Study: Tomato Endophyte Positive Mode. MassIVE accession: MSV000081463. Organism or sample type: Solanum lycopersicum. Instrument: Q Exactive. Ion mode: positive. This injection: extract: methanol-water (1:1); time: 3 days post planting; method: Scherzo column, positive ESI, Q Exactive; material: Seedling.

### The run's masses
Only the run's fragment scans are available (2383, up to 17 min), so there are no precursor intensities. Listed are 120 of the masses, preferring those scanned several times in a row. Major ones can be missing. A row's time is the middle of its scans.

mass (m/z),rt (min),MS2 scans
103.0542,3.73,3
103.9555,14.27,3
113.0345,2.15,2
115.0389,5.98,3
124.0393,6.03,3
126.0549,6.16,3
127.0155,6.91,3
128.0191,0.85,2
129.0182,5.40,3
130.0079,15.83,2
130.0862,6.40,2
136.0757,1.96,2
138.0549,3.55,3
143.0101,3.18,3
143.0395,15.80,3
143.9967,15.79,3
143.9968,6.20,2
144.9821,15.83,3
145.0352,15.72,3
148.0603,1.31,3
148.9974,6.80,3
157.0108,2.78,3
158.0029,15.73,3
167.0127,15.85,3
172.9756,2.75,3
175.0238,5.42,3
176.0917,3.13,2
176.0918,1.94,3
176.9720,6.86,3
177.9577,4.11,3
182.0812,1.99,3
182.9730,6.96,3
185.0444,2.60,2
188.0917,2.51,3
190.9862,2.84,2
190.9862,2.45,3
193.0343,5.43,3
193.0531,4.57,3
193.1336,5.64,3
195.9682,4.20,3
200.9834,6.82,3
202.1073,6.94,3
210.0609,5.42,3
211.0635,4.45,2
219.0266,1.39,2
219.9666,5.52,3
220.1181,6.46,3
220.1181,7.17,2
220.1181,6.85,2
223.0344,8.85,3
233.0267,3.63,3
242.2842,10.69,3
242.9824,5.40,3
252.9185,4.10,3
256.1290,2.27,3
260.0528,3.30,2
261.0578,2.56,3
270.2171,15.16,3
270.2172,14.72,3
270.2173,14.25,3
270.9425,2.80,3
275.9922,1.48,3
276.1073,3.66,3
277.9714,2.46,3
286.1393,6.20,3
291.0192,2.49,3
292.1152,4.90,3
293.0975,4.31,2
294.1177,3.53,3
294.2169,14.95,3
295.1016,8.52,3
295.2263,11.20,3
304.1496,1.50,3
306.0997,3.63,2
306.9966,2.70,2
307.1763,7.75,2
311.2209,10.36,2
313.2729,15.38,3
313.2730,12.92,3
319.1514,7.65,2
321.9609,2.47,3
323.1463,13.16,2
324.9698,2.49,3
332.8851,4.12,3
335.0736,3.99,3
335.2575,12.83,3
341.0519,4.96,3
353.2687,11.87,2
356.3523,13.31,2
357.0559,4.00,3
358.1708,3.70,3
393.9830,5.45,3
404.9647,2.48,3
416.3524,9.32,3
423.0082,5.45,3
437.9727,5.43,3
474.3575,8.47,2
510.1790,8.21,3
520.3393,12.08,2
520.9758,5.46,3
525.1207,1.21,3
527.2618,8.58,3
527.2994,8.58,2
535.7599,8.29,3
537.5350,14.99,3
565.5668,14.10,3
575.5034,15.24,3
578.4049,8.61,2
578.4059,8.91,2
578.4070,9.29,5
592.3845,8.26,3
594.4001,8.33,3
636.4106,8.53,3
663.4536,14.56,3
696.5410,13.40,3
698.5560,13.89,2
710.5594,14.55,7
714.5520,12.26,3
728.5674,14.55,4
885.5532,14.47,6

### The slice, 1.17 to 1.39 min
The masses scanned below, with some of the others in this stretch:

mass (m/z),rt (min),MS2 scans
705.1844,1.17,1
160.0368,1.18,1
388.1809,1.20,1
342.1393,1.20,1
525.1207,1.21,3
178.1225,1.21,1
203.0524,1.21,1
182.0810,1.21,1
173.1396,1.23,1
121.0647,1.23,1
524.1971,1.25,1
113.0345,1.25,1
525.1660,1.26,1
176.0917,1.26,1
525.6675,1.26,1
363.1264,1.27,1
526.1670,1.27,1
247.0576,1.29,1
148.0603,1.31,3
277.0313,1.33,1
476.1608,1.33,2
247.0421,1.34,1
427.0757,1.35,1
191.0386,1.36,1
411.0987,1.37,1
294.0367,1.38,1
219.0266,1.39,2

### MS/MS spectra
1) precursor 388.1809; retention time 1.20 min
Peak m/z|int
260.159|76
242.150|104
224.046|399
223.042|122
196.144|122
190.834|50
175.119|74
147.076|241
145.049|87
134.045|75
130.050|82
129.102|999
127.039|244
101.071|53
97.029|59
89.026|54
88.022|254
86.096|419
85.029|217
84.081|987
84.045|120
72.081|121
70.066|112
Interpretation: Composition C14H30NO11+; not identified further. A better scan would help confirm this.

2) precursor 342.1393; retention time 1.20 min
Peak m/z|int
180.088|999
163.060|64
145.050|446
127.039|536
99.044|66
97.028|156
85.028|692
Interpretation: Composition C12H24NO10+; not identified further. Confidence 1.00.
Fragment ions:
  163.060 C6H11O5+
  145.050 C6H9O4+
  127.039 C6H7O3+
  99.044 C5H7O2+
  97.028 C5H5O2+
  85.028 C4H5O2+

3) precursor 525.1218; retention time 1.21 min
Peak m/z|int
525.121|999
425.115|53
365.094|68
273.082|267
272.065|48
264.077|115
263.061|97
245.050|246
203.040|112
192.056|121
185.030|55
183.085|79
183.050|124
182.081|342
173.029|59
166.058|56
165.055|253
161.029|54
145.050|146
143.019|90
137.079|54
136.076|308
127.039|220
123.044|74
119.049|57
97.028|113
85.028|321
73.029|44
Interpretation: Fragments with one fitting formula: 127.039 C6H7O3+, 123.044 C7H7O2+, 97.028 C5H5O2+, 85.028 C4H5O2+, 73.029 C3H5O2+.

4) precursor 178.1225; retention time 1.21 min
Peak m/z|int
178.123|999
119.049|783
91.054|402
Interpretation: Composition C11H16NO+; not identified further. Confidence 0.99.
Fragment ions:
  178.123 C11H16NO+ (precursor)
  119.049 C8H7O+ (C3H9N lost)
  91.054 C7H7+ (C4H9NO lost)

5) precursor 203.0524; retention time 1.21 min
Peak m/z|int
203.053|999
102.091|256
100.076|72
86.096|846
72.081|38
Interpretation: Unknown.

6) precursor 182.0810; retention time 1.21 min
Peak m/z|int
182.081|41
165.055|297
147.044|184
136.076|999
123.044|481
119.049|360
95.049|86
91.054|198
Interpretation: C9H11NO3, seen as [M+H]+. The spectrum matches Tyrosine, NC(Cc1ccc(O)cc1)C(=O)O (MSI level 2).
Fragment ions:
  182.081 C9H12NO3+ (precursor)
  165.055 C9H9O3+ (NH3 lost)
  147.044 C9H7O2+ (H2O + NH3 lost)
  136.076 C8H10NO+ (CH2O2 lost)
  123.044 C7H7O2+ (C2H5NO lost)
  119.049 C8H7O+ (CH5NO2 lost)
  95.049 C6H7O+ (C3H5NO2 lost)
  91.054 C7H7+ (C2H5NO3 lost)

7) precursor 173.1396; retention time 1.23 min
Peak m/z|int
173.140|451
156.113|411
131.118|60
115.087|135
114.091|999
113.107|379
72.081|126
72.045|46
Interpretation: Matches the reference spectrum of Acetylagmatine. Formula C7H16N4O, ion [M+H]+, structure CC(=O)NCCCCN=C(N)N.
Fragment ions:
  173.140 C7H17N4O+ (precursor)
  156.113 C7H14N3O+ (NH3 lost)
  131.118 C6H15N2O+ (CH2N2 lost)
  115.087 C5H11N2O+ (C2H6N2 lost)
  114.091 C6H12NO+ (*CCCCNC(C)=O)
  113.107 C6H13N2+ (CH4N2O lost)

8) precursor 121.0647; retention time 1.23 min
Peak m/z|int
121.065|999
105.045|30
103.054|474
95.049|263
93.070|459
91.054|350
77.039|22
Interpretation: Composition C8H9O+; not identified further. Confidence 1.00.
Fragment ions:
  121.065 C8H9O+ (precursor)
  103.054 C8H7+ (H2O lost)
  95.049 C6H7O+ (C2H2 lost)
  93.070 C7H9+ (CO lost)
  91.054 C7H7+ (CH2O lost)
  77.039 C6H5+ (C2H4O lost)

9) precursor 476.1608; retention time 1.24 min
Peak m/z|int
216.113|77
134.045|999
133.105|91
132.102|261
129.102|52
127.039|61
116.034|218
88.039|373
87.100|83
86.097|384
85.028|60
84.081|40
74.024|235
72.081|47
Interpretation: Fragments with one fitting formula: 132.102 C6H14NO2+, 116.034 C4H6NO3+, 88.039 C3H6NO2+, 86.097 C5H12N+, 85.028 C4H5O2+, 74.024 C2H4NO2+. Often a marker: 86.097 (leucine or isoleucine immonium); isomers are possible.

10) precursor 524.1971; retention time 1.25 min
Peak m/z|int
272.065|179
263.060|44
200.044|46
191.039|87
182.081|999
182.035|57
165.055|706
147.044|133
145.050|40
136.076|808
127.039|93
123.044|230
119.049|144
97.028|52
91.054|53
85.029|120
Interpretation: Fragments with one fitting formula: 136.076 C8H10NO+, 127.039 C6H7O3+, 97.028 C5H5O2+, 91.054 C7H7+, 85.029 C4H5O2+. Often a marker: 136.076 (tyrosine immonium); isomers are possible.

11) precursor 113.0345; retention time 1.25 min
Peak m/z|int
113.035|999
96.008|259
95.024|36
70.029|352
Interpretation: Likely Uracil, O=c1cc[nH]c(=O)[nH]1 (C4H4N2O2, [M+H]+). Confidence 0.80.
Fragment ions:
  113.035 C4H5N2O2+ (precursor)
  96.008 C4H2NO2+ (NH3 lost)
  95.024 C4H3N2O+ (H2O lost)
  70.029 C3H4NO+ (HNCO lost)
Chance of each structure for C4H4N2O2 [M+H]+:
  Uracil, O=c1cc[nH]c(=O)[nH]1 (80%)
  other (20%)

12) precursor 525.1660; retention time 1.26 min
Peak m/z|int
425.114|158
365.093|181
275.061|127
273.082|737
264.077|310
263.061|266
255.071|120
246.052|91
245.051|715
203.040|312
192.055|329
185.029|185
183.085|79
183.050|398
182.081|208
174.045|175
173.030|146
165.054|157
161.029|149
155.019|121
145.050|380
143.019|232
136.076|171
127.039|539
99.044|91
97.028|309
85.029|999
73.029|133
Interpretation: Fragments with one fitting formula: 136.076 C8H10NO+, 127.039 C6H7O3+, 99.044 C5H7O2+, 97.028 C5H5O2+, 85.029 C4H5O2+, 73.029 C3H5O2+. Often a marker: 136.076 (tyrosine immonium); isomers are possible.

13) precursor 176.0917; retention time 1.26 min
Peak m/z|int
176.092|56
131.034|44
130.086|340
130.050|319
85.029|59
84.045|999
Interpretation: Likely Poly(gamma-ethyl L-glutamate), CCOC(=O)CCC(N)C(=O)O (C7H13NO4, [M+H]+). Confidence 0.77. Likely class: Carboxylic acids and derivatives.
Fragment ions:
  176.092 C7H14NO4+ (precursor)
  131.034 C5H7O4+ (C2H7N lost)
  130.086 C6H12NO2+ (CH2O2 lost)
  130.050 C5H8NO3+ (C2H6O lost)
  85.029 C4H5O2+ (C3H9NO2 lost)
  84.045 C4H6NO+ (C3H8O3 lost)
Chance of each structure for C7H13NO4 [M+H]+:
  Poly(gamma-ethyl L-glutamate), CCOC(=O)CCC(N)C(=O)O (77%)
  other (23%)

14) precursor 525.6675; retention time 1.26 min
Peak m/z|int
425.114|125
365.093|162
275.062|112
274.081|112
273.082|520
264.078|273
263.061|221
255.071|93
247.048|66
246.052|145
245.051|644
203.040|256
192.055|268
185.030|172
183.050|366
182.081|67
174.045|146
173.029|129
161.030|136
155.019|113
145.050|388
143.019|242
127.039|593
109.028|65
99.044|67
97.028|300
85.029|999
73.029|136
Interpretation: Fragments with one fitting formula: 127.039 C6H7O3+, 109.028 C6H5O2+, 99.044 C5H7O2+, 97.028 C5H5O2+, 85.029 C4H5O2+, 73.029 C3H5O2+.

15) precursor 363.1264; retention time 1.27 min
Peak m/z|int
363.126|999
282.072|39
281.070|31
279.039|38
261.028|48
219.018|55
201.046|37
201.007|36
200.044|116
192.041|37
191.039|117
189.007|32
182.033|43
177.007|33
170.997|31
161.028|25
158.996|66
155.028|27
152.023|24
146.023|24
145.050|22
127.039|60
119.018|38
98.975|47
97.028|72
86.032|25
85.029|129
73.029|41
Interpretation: Reads as calcium adduct ion (CaC13H27N2O5S+). Confidence 0.63.

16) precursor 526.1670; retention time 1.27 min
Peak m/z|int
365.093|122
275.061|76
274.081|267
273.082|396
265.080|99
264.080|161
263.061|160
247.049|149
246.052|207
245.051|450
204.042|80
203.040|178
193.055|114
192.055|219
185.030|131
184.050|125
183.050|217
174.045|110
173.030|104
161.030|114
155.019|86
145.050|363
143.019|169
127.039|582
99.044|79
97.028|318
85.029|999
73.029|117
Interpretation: Fragments with one fitting formula: 127.039 C6H7O3+, 97.028 C5H5O2+, 85.029 C4H5O2+, 73.029 C3H5O2+.

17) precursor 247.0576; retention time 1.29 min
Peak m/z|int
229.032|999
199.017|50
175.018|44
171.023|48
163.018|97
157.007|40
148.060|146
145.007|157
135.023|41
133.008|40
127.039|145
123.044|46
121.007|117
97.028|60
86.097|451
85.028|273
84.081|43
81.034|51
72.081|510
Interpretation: Fragments with one fitting formula: 97.028 C5H5O2+, 86.097 C5H12N+, 85.028 C4H5O2+, 81.034 C5H5O+, 72.081 C4H10N+. Often a marker: 86.097 (leucine or isoleucine immonium); isomers are possible.

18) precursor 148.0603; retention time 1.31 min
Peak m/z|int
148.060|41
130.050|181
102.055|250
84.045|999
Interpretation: Best structure, with high confidence: glutamic acid, NC(CCC(=O)O)C(=O)O (C5H9NO4, [M+H]+). Confidence 0.94.
Fragment ions:
  148.060 C5H10NO4+ (precursor)
  130.050 C5H8NO3+ (H2O lost)
  102.055 C4H8NO2+ (CH2O2 lost)
  84.045 C4H6NO+ (CH2O2 + H2O lost)
Chance of each structure for C5H9NO4 [M+H]+:
  glutamic acid, NC(CCC(=O)O)C(=O)O (94%)
  other (6%)

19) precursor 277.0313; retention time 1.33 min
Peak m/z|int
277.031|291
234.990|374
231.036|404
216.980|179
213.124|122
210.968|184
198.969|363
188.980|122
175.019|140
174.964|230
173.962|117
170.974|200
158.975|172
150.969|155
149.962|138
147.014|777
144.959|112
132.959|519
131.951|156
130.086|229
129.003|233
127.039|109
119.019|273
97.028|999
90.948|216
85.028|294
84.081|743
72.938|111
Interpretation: Fragments with one fitting formula: 127.039 C6H7O3+, 97.028 C5H5O2+, 85.028 C4H5O2+.

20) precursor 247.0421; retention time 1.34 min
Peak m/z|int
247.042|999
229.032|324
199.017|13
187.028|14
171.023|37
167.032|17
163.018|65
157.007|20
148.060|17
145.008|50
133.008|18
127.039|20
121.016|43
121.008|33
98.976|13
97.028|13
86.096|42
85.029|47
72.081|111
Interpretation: Losses from the precursor: H2O to 229.032. Fragments with one fitting formula: 85.029 C4H5O2+.

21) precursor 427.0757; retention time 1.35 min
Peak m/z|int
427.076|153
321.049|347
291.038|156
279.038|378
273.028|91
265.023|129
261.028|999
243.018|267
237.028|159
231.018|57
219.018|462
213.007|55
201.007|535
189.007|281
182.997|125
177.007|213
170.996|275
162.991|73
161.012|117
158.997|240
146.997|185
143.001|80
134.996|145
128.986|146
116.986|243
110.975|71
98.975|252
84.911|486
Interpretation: Reads as metal adduct ion. Confidence 0.58.

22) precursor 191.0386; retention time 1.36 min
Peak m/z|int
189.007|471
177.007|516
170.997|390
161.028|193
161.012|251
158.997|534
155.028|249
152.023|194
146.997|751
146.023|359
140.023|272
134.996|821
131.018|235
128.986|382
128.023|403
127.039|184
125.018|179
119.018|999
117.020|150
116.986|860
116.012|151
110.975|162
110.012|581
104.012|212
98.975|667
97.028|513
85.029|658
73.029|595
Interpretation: Losses from the precursor: CH2O to 161.028, C2H4O2 to 131.018. Fragments with one fitting formula: 127.039 C6H7O3+, 97.028 C5H5O2+, 85.029 C4H5O2+, 73.029 C3H5O2+.

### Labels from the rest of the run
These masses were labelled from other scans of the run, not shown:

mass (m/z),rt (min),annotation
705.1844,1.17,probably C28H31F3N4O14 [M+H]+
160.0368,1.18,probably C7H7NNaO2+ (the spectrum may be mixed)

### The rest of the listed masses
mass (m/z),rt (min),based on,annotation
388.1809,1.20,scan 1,probably C14H30NO11+
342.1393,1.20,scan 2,C12H24NO10+
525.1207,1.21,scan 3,unknown
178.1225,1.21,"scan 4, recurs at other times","C11H16NO+ (perhaps background, or a peak's tail)"
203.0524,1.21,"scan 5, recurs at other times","unknown (perhaps background, or a peak's tail)"
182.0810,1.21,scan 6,"putatively Tyrosine, C9H11NO3 [M+H]+"
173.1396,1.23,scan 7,"putatively Acetylagmatine, C7H16N4O [M+H]+"
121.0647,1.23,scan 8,C8H9O+
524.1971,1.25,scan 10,unknown
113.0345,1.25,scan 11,"likely Uracil, C4H4N2O2 [M+H]+"
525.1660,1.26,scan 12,unknown
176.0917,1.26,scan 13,"likely Poly(gamma-ethyl L-glutamate), C7H13NO4 [M+H]+"
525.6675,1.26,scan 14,unknown
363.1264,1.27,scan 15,probably a calcium adduct ion
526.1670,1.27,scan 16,unknown
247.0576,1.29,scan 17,unknown
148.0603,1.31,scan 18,"glutamic acid, C5H9NO4 [M+H]+"
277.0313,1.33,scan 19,unknown
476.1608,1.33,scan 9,unknown
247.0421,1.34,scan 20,unknown
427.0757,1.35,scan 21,probably a metal adduct ion
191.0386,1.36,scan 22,unknown
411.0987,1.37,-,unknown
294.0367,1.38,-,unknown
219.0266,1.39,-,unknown